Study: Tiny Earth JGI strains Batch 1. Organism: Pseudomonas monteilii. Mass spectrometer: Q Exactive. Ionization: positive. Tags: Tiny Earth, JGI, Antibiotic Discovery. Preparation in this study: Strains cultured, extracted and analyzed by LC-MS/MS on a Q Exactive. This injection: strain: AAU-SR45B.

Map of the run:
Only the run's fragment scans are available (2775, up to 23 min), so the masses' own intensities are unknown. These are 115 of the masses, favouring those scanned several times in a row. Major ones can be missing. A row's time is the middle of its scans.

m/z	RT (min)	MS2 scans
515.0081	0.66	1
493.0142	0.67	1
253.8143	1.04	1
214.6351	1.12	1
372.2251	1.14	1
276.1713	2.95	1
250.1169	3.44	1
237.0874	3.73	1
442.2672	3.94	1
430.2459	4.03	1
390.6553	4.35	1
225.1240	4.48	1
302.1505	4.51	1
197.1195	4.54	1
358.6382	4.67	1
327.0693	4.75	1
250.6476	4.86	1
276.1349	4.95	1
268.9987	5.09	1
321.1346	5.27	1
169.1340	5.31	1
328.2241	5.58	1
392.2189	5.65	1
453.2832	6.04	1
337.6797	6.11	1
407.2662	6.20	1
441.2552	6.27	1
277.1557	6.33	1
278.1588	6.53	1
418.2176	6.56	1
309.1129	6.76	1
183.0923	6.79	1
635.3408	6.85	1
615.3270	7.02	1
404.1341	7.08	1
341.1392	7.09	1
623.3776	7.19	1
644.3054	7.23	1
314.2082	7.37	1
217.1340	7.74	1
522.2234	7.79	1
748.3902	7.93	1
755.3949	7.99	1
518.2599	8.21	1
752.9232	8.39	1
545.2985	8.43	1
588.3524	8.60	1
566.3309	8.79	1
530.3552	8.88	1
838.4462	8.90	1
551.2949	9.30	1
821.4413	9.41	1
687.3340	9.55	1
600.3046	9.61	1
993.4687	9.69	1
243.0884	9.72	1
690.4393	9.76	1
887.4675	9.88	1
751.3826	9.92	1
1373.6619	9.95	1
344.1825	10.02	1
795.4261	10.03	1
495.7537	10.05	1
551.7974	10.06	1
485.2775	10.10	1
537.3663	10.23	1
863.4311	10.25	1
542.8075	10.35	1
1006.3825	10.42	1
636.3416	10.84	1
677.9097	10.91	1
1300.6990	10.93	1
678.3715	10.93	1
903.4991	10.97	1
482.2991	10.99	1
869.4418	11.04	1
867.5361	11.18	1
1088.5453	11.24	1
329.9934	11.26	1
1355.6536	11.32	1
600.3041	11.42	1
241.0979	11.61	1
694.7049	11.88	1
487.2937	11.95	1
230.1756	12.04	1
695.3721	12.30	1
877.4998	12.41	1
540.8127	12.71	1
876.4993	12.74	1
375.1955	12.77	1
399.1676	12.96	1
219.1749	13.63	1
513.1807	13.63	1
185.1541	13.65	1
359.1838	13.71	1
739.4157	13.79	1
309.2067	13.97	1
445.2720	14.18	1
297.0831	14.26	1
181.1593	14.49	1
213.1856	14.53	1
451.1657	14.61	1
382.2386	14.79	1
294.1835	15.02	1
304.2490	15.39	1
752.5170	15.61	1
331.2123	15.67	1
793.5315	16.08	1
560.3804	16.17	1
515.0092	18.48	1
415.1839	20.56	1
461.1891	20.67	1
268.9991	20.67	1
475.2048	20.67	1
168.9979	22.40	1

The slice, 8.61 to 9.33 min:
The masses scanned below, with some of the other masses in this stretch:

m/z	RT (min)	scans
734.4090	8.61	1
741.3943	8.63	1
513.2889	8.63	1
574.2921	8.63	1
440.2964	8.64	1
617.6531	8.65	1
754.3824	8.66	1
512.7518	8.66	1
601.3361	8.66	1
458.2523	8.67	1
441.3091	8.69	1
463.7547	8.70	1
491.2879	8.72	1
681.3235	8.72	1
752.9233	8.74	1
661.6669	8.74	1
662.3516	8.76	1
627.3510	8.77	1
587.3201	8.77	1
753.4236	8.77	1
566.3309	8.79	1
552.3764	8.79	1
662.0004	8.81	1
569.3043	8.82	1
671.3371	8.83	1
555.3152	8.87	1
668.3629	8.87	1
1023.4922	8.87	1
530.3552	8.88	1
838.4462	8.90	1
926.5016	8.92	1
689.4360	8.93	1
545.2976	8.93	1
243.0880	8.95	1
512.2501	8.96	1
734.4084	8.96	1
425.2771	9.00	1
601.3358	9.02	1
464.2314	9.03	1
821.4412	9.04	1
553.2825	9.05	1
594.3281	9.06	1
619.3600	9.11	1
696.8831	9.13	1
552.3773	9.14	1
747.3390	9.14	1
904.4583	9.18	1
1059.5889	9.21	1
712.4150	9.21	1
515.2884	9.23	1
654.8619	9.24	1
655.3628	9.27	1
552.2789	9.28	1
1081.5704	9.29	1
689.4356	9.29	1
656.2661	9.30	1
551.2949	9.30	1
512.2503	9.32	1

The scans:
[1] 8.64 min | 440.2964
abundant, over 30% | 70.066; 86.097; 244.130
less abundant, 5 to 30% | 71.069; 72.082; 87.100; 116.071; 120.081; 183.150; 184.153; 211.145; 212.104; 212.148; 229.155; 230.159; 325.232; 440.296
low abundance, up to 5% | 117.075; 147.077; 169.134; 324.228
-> C22H39N4O5+; most likely C22H38N4O5 as [M+H]+. No structure assigned. What was isolated is the M+1 isotope of that ion.

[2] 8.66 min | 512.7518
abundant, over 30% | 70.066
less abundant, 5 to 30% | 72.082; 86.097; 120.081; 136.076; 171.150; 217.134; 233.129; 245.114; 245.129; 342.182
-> Low-mass fragments fit 171.150 C9H19N2O+, 136.076 C8H10NO+, 120.081 C8H10N+, 86.097 C5H12N+.

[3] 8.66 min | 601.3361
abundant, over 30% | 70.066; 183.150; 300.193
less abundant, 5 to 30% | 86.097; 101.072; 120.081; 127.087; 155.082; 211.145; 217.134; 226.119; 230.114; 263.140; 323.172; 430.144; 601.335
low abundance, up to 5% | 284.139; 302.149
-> C30H45N6O7+; most likely C30H44N6O7 as [M+H]+. No structure assigned. Class: Polypeptides.
Peaks: m/z 601.335 C30H45N6O7+ (precursor); m/z 323.172 C15H23N4O4+; m/z 300.193 C14H26N3O4+; m/z 263.140 C14H19N2O3+; m/z 230.114 C9H16N3O4+; m/z 226.119 C10H16N3O3+; m/z 217.134 C13H17N2O+; m/z 211.145 C11H19N2O2+; m/z 183.150 C10H19N2O+; m/z 155.082 C7H11N2O2+; m/z 127.087 C6H11N2O+; m/z 120.081 C8H10N+; m/z 101.072 C4H9N2O+; m/z 86.097 C5H12N+; m/z 70.066 C4H8N+

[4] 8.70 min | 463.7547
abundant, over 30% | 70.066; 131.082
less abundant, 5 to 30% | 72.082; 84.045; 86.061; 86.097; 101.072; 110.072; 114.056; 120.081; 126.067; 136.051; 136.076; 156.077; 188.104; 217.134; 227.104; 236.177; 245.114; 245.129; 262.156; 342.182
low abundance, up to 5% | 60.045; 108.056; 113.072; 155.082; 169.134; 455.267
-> Low-mass fragments fit 156.077 C6H10N3O2+, 136.076 C8H10NO+, 131.082 C5H11N2O2+, 126.067 C5H8N3O+, 120.081 C8H10N+, 114.056 C5H8NO2+, 110.072 C5H8N3+, 101.072 C4H9N2O+, 86.097 C5H12N+, 86.061 C4H8NO+, 84.045 C4H6NO+.

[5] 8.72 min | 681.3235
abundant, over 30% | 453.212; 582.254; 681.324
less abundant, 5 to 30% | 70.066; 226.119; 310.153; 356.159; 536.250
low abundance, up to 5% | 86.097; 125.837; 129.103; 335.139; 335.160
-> C32H46N6NaO9+; most likely C32H46N6O9 as [M+Na]+. No structure assigned.
Peaks: m/z 681.324 C32H46N6NaO9+ (precursor); m/z 582.254 C27H37N5NaO8+; m/z 536.250 C26H35N5NaO6+; m/z 310.153 C16H21N3NaO2+; m/z 226.119 C10H16N3O3+; m/z 129.103 C6H13N2O+; m/z 86.097 C5H12N+; m/z 70.066 C4H8N+

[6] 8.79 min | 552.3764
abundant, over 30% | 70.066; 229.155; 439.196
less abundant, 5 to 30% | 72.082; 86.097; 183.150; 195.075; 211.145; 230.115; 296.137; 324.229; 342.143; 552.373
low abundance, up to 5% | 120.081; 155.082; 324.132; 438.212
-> C28H50N5O6+; most likely C28H49N5O6 as [M+H]+. No structure assigned. Class: Carboxylic acids and derivatives.
Candidates for C28H49N5O6 [M+H]+, with the chance of each: 0.16 CCC(C)C(N)C(=O)N1CCCC1C(=O)NC(C(=O)N1CCCC1C(=O)NC(C(=O)O)C(C)CC)C(C)CC (in silico); 0.08 CC(C)CC(N)C(=O)N1CCCC1C(=O)NC(CC(C)C)C(=O)N1CCCC1C(=O)NC(CC(C)C)C(=O)O; 0.76 not listed
Peaks: m/z 552.373 C28H50N5O6+ (precursor); m/z 324.229 C17H30N3O3+; m/z 324.132 C13H18N5O5+; m/z 296.137 C14H20N2O5+•; m/z 230.115 C9H16N3O4+; m/z 229.155 C11H21N2O3+; m/z 211.145 C11H19N2O2+; m/z 183.150 C10H19N2O+; m/z 155.082 C7H11N2O2+; m/z 120.081 C8H10N+; m/z 86.097 C5H12N+; m/z 72.082 C4H10N+; m/z 70.066 C4H8N+

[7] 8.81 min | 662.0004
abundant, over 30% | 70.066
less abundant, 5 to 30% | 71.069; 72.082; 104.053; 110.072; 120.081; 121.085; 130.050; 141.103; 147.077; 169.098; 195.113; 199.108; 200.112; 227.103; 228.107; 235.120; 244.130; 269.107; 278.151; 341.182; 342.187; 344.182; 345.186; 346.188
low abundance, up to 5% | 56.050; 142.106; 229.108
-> Low-mass fragments fit 169.098 C8H13N2O2+, 147.077 C5H11N2O3+, 141.103 C7H13N2O+, 130.050 C5H8NO3+, 120.081 C8H10N+, 110.072 C5H8N3+.

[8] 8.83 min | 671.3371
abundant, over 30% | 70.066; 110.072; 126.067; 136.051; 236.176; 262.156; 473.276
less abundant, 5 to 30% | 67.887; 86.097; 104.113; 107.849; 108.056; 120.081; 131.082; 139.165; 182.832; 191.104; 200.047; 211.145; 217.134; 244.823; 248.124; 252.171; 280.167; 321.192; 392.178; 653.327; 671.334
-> Mass differences fit H2O to 653.327. Low-mass fragments fit 131.082 C5H11N2O2+, 126.067 C5H8N3O+, 120.081 C8H10N+, 110.072 C5H8N3+, 108.056 C5H6N3+.

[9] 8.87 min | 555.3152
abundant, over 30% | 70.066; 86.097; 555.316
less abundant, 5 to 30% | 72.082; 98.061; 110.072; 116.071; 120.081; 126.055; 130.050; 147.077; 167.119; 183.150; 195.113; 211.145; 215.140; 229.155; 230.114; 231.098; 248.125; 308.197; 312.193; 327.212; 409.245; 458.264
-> C25H43N6O8+; most likely C25H42N6O8 as [M+H]+. No structure assigned. Class: Polypeptides.
Candidates for C25H42N6O8 [M+H]+, with the chance of each: 0.09 CC(C)CC(NC(=O)C1CCCN1C(=O)C1CCCN1)C(=O)NC(C(=O)NC(CCC(N)=O)C(=O)O)C(C)O (in silico); 0.05 CCC(C)C(NC(=O)C1CCCN1C(=O)C1CCCN1)C(=O)NC(C(=O)NC(CCC(N)=O)C(=O)O)C(C)O (in silico); 0.86 not listed
Peaks: m/z 555.316 C25H43N6O8+ (precursor); m/z 409.245 C20H33N4O5+; m/z 312.193 C15H26N3O4+; m/z 308.197 C16H26N3O3+; m/z 248.125 C9H18N3O5+; m/z 231.098 C9H15N2O5+; m/z 230.114 C9H16N3O4+; m/z 229.155 C11H21N2O3+; m/z 215.140 C10H19N2O3+; m/z 211.145 C11H19N2O2+; m/z 195.113 C10H15N2O2+; m/z 183.150 C10H19N2O+; m/z 167.119 C9H15N2O+; m/z 147.077 C5H11N2O3+; m/z 130.050 C5H8NO3+; m/z 126.055 C6H8NO2+; m/z 120.081 C8H10N+; m/z 116.071 C5H10NO2+; m/z 110.072 C5H8N3+; m/z 98.061 C5H8NO+; m/z 86.097 C5H12N+; m/z 72.082 C4H10N+; m/z 70.066 C4H8N+

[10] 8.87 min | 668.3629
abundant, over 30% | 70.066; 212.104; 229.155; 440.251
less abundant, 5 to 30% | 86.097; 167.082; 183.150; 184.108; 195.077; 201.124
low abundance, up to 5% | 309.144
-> C30H50N7O10+; most likely C30H49N7O10 as [M+H]+. No structure assigned.
Peaks: m/z 229.155 C11H21N2O3+; m/z 212.104 C9H14N3O3+; m/z 201.124 C9H17N2O3+; m/z 195.077 C9H11N2O3+; m/z 184.108 C8H14N3O2+; m/z 183.150 C10H19N2O+; m/z 167.082 C8H11N2O2+; m/z 86.097 C5H12N+; m/z 70.066 C4H8N+

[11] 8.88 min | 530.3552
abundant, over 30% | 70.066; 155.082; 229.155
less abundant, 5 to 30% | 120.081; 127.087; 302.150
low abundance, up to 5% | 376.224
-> Low-mass fragments fit 155.082 C7H11N2O2+, 127.087 C6H11N2O+, 120.081 C8H10N+.

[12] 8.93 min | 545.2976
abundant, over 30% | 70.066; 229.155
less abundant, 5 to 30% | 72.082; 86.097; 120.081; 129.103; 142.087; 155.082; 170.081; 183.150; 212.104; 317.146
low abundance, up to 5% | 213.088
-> C28H41N4O7+; most likely C28H40N4O7 as [M+H]+. No structure assigned.
Candidates for C28H40N4O7 [M+H]+, with the chance of each: 0.07 CCC(C)C(NC(=O)C1CCCN1C(=O)C(Cc1ccccc1)NC(=O)C1CCCN1C(=O)C(C)O)C(=O)O (in silico); 0.03 CC(C)CC(NC(=O)C1CCCN1C(=O)C(Cc1ccccc1)NC(=O)C1CCCN1C(=O)C(C)O)C(=O)O (in silico); 0.90 not listed
Peaks: m/z 317.146 C12H21N4O6+; m/z 229.155 C11H21N2O3+; m/z 213.088 C9H13N2O4+; m/z 212.104 C9H14N3O3+; m/z 183.150 C10H19N2O+; m/z 170.081 C8H12NO3+; m/z 155.082 C7H11N2O2+; m/z 142.087 C7H12NO2+; m/z 129.103 C6H13N2O+; m/z 120.081 C8H10N+; m/z 86.097 C5H12N+; m/z 72.082 C4H10N+; m/z 70.066 C4H8N+

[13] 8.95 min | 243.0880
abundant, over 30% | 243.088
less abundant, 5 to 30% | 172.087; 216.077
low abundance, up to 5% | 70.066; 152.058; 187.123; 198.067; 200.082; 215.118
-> lumichrome, Cc1cc2nc3[nH]c(=O)[nH]c(=O)c3nc2cc1C; C12H10N4O2, [M+H]+. No standard was run.
Candidates for C12H10N4O2 [M+H]+, with the chance of each: 0.92 lumichrome, Cc1cc2nc3[nH]c(=O)[nH]c(=O)c3nc2cc1C; 0.08 not listed
Peaks: m/z 243.088 C12H11N4O2+ (precursor); m/z 216.077 C11H10N3O2+; m/z 200.082 C11H10N3O+; m/z 198.067 C11H8N3O+; m/z 172.087 C10H10N3+; m/z 152.058 C7H8N2O2+•

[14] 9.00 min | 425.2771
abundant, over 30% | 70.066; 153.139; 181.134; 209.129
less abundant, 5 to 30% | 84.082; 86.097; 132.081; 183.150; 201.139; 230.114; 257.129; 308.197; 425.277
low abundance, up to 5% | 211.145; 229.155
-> C21H37N4O5+; most likely C21H36N4O5 as [M+H]+. No structure assigned.
Peaks: m/z 425.277 C21H37N4O5+ (precursor); m/z 308.197 C16H26N3O3+; m/z 230.114 C9H16N3O4+; m/z 229.155 C11H21N2O3+; m/z 211.145 C11H19N2O2+; m/z 209.129 C11H17N2O2+; m/z 201.139 C13H17N2+; m/z 183.150 C10H19N2O+; m/z 181.134 C10H17N2O+; m/z 153.139 C9H17N2+; m/z 132.081 C9H10N+; m/z 86.097 C5H12N+; m/z 84.082 C5H10N+; m/z 70.066 C4H8N+

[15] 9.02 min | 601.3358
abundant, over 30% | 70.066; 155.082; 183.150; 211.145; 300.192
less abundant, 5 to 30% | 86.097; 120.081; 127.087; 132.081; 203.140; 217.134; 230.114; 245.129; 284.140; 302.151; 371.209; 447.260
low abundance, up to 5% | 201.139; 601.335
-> C30H45N6O7+; most likely C30H44N6O7 as [M+H]+. No structure assigned.
Candidates for C30H44N6O7 [M+H]+, with the chance of each: 0.08 CC(C)CC(NC(=O)C1CCCN1C(=O)C(Cc1ccccc1)NC(=O)C1CCCN1C(=O)CN)C(=O)NC(C)C(=O)O (in silico); 0.04 CCC(C)C(NC(=O)C1CCCN1C(=O)C(Cc1ccccc1)NC(=O)C1CCCN1C(=O)CN)C(=O)NC(C)C(=O)O (in silico); 0.88 not listed
Peaks: m/z 601.335 C30H45N6O7+ (precursor); m/z 447.260 C23H35N4O5+; m/z 302.151 C16H20N3O3+; m/z 300.192 C14H26N3O4+; m/z 284.140 C16H18N3O2+; m/z 245.129 C14H17N2O2+; m/z 230.114 C9H16N3O4+; m/z 217.134 C13H17N2O+; m/z 211.145 C11H19N2O2+; m/z 203.140 C9H19N2O3+; m/z 201.139 C13H17N2+; m/z 183.150 C10H19N2O+; m/z 155.082 C7H11N2O2+; m/z 132.081 C9H10N+; m/z 127.087 C6H11N2O+; m/z 120.081 C8H10N+; m/z 86.097 C5H12N+; m/z 70.066 C4H8N+

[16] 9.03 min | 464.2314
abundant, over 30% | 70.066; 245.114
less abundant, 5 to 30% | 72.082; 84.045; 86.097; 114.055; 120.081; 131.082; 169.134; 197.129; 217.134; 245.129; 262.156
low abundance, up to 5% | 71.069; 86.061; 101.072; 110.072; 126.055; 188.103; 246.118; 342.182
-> Low-mass fragments fit 169.134 C9H17N2O+, 131.082 C5H11N2O2+, 120.081 C8H10N+, 114.055 C5H8NO2+, 86.097 C5H12N+, 84.045 C4H6NO+.

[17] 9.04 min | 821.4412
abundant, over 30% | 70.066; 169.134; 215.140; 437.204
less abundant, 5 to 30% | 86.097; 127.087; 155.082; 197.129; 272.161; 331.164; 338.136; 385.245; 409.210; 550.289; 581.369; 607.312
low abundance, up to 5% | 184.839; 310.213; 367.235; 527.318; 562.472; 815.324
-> C38H61N8O12+; most likely C38H60N8O12 as [M+H]+. No structure assigned. Class: Polypeptides.
Candidates for C38H60N8O12 [M+H]+, with the chance of each: 0.19 CC(C)CC(NC(=O)C(NC(=O)C1CCCN1C(=O)C(CCC(=O)O)NC(=O)C1CCC(=O)N1)C(C)C)C(=O)NCC(=O)N1CCCC1C(=O)NC(C(=O)O)C(C)C (in silico); 0.81 not listed
Peaks: m/z 338.136 C15H20N3O6+; m/z 331.164 C14H19N8O2+; m/z 310.213 C16H28N3O3+; m/z 272.161 C12H22N3O4+; m/z 215.140 C10H19N2O3+; m/z 197.129 C10H17N2O2+; m/z 169.134 C9H17N2O+; m/z 155.082 C7H11N2O2+; m/z 127.087 C6H11N2O+; m/z 86.097 C5H12N+; m/z 70.066 C4H8N+

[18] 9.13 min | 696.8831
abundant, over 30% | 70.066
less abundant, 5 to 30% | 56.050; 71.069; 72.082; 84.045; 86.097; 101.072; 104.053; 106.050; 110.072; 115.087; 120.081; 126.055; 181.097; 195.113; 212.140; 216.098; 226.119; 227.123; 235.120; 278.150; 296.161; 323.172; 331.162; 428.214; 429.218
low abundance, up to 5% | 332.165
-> Low-mass fragments fit 126.055 C6H8NO2+, 120.081 C8H10N+, 115.087 C5H11N2O+, 110.072 C5H8N3+, 106.050 C3H8NO3+, 101.072 C4H9N2O+, 86.097 C5H12N+, 84.045 C4H6NO+.

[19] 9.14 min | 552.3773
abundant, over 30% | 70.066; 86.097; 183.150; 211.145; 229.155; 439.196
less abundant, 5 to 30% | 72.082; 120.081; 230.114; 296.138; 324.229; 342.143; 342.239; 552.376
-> C28H50N5O6+; most likely C28H49N5O6 as [M+H]+. No structure assigned. Class: Carboxylic acids and derivatives.
Candidates for C28H49N5O6 [M+H]+, with the chance of each: 0.23 CC(C)CC(N)C(=O)N1CCCC1C(=O)NC(CC(C)C)C(=O)N1CCCC1C(=O)NC(CC(C)C)C(=O)O; 0.08 CCC(C)C(N)C(=O)N1CCCC1C(=O)NC(C(=O)N1CCCC1C(=O)NC(C(=O)O)C(C)CC)C(C)CC (in silico); 0.69 not listed
Peaks: m/z 552.376 C28H50N5O6+ (precursor); m/z 342.239 C17H32N3O4+; m/z 324.229 C17H30N3O3+; m/z 230.114 C9H16N3O4+; m/z 229.155 C11H21N2O3+; m/z 211.145 C11H19N2O2+; m/z 183.150 C10H19N2O+; m/z 120.081 C8H10N+; m/z 86.097 C5H12N+; m/z 72.082 C4H10N+; m/z 70.066 C4H8N+

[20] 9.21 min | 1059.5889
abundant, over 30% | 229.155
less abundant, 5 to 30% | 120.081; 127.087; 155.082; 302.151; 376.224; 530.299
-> Composition C54H79N10O12+; not identified further. Class: Polypeptides.
Peaks: m/z 376.224 C20H30N3O4+; m/z 302.151 C16H20N3O3+; m/z 229.155 C11H21N2O3+; m/z 155.082 C7H11N2O2+; m/z 127.087 C6H11N2O+; m/z 120.081 C8H10N+

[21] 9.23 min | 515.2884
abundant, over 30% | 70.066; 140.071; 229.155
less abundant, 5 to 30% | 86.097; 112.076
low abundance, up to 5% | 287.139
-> C27H39N4O6+; most likely C27H38N4O6 as [M+H]+. No structure assigned.
Peaks: m/z 287.139 C16H19N2O3+; m/z 229.155 C11H21N2O3+; m/z 140.071 C7H10NO2+; m/z 112.076 C6H10NO+; m/z 86.097 C5H12N+; m/z 70.066 C4H8N+

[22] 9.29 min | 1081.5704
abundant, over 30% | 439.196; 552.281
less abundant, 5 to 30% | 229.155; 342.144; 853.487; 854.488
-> Best ion formula, uncertain: C54H78N10NaO12+. Some main peaks are unassigned, so the spectrum may be mixed.

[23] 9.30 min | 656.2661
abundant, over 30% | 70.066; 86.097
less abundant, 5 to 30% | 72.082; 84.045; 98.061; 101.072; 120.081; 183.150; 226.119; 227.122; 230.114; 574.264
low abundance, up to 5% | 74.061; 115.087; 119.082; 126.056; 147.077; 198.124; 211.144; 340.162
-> Low-mass fragments fit 120.081 C8H10N+, 101.072 C4H9N2O+, 98.061 C5H8NO+, 86.097 C5H12N+, 84.045 C4H6NO+.

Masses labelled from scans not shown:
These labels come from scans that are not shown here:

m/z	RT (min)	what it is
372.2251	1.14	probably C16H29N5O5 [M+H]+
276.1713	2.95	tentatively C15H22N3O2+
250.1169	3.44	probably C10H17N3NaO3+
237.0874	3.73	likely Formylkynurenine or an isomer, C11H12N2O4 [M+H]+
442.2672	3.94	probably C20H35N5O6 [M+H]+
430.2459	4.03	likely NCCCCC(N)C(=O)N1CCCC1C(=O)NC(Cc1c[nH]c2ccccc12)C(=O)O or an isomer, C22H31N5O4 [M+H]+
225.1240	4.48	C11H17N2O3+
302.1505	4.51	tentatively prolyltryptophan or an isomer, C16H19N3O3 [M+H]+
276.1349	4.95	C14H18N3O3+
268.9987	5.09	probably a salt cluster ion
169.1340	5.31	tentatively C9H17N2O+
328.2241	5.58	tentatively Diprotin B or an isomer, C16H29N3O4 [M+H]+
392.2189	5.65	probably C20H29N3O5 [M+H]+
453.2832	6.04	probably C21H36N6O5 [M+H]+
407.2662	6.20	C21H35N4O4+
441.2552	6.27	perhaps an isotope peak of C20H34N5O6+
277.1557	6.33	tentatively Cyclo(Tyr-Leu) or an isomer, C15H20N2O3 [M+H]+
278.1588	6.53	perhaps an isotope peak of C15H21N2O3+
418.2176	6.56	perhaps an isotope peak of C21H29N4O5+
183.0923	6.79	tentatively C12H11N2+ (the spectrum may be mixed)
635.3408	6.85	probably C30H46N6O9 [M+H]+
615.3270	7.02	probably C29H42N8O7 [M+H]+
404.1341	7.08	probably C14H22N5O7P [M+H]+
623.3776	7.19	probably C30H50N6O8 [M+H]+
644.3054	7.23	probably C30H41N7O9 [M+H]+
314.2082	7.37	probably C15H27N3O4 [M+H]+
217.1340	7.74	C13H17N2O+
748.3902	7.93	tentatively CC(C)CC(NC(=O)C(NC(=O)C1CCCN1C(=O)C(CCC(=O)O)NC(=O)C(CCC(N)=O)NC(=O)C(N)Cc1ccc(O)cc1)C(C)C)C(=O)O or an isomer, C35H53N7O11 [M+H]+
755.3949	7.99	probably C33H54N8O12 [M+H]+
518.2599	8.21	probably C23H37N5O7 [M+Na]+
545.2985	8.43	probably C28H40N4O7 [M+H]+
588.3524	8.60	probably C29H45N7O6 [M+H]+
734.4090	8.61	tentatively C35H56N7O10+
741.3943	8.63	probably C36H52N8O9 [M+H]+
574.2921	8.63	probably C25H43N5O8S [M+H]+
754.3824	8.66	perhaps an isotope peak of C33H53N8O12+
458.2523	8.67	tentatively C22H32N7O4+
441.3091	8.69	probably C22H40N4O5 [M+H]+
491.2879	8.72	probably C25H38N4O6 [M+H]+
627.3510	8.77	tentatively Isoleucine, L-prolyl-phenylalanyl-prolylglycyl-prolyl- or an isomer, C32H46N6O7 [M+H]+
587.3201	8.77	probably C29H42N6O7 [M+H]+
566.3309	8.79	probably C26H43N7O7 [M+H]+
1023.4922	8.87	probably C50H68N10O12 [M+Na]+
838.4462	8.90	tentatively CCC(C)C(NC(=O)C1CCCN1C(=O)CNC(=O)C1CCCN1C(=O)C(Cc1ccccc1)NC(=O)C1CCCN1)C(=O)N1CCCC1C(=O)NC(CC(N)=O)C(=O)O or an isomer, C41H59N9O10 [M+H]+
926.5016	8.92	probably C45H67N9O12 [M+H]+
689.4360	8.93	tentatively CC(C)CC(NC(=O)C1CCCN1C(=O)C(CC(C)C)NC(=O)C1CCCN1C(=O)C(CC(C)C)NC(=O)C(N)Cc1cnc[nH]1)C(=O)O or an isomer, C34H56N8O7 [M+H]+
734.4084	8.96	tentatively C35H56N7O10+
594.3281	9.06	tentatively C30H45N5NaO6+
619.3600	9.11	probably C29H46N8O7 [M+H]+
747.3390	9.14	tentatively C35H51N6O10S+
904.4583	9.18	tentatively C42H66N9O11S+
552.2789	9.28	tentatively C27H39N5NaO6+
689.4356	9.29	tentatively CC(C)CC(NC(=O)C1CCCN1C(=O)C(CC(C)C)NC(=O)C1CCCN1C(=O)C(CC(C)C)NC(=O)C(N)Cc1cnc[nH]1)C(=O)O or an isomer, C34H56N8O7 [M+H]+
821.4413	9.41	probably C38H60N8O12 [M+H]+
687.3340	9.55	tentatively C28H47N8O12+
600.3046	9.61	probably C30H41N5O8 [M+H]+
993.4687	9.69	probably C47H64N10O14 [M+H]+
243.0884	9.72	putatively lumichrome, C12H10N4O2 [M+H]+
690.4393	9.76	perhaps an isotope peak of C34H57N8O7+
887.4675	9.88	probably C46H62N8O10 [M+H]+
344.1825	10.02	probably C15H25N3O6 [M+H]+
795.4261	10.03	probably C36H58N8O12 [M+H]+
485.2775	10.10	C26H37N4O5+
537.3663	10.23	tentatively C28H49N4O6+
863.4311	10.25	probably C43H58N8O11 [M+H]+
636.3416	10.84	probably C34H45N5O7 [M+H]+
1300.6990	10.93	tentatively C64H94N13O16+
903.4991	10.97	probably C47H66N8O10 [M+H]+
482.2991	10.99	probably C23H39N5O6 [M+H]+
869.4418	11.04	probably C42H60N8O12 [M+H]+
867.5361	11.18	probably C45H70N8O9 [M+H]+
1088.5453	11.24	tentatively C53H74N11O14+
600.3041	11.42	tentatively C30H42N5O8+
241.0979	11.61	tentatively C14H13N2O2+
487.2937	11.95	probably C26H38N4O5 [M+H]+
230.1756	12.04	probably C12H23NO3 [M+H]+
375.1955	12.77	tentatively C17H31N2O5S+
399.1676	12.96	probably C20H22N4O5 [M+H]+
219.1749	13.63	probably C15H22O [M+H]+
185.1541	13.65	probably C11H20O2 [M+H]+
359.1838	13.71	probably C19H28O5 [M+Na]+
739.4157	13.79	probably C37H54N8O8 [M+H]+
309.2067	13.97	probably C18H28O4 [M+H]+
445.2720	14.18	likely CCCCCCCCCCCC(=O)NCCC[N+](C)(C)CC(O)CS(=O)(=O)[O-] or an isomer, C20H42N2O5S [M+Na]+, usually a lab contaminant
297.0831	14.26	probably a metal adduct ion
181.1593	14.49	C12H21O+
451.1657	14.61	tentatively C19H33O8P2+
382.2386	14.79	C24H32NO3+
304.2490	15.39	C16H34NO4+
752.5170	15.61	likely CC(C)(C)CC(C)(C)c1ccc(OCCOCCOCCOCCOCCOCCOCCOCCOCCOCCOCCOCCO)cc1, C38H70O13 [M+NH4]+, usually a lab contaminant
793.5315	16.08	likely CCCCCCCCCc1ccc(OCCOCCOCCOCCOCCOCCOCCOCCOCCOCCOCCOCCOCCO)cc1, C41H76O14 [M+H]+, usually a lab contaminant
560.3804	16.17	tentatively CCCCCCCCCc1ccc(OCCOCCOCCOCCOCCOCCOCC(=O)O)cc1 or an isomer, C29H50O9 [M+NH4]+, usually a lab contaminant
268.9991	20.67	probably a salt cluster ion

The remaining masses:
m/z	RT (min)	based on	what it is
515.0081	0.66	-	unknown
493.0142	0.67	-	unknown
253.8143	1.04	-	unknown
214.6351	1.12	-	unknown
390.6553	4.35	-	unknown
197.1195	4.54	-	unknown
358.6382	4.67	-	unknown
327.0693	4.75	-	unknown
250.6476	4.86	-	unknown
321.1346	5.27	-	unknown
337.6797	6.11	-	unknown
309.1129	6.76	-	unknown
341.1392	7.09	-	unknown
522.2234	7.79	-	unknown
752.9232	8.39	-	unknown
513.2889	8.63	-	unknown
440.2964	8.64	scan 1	perhaps an isotope peak of C22H39N4O5+
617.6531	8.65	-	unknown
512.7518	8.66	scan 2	unknown
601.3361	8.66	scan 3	probably C30H44N6O7 [M+H]+
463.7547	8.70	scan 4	unknown
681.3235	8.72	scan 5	probably C32H46N6O9 [M+Na]+
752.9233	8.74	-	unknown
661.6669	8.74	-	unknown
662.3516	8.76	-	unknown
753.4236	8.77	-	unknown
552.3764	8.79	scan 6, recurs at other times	probably C28H49N5O6 [M+H]+ (perhaps background, or a peak's tail)
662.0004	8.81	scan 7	unknown
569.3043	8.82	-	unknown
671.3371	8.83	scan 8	unknown
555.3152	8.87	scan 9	probably C25H42N6O8 [M+H]+
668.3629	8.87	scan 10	probably C30H49N7O10 [M+H]+
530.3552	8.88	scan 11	unknown
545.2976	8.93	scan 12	probably C28H40N4O7 [M+H]+
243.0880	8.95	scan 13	lumichrome, C12H10N4O2 [M+H]+
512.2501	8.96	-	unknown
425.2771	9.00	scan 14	probably C21H36N4O5 [M+H]+
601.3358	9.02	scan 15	probably C30H44N6O7 [M+H]+
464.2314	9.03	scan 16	unknown
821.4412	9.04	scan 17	probably C38H60N8O12 [M+H]+
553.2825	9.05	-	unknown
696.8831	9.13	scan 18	unknown
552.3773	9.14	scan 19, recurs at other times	probably C28H49N5O6 [M+H]+ (perhaps background, or a peak's tail)
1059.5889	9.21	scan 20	C54H79N10O12+
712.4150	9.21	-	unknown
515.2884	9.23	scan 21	probably C27H38N4O6 [M+H]+
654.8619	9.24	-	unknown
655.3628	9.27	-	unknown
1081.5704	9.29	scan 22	tentatively C54H78N10NaO12+ (the spectrum may be mixed)
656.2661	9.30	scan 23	unknown
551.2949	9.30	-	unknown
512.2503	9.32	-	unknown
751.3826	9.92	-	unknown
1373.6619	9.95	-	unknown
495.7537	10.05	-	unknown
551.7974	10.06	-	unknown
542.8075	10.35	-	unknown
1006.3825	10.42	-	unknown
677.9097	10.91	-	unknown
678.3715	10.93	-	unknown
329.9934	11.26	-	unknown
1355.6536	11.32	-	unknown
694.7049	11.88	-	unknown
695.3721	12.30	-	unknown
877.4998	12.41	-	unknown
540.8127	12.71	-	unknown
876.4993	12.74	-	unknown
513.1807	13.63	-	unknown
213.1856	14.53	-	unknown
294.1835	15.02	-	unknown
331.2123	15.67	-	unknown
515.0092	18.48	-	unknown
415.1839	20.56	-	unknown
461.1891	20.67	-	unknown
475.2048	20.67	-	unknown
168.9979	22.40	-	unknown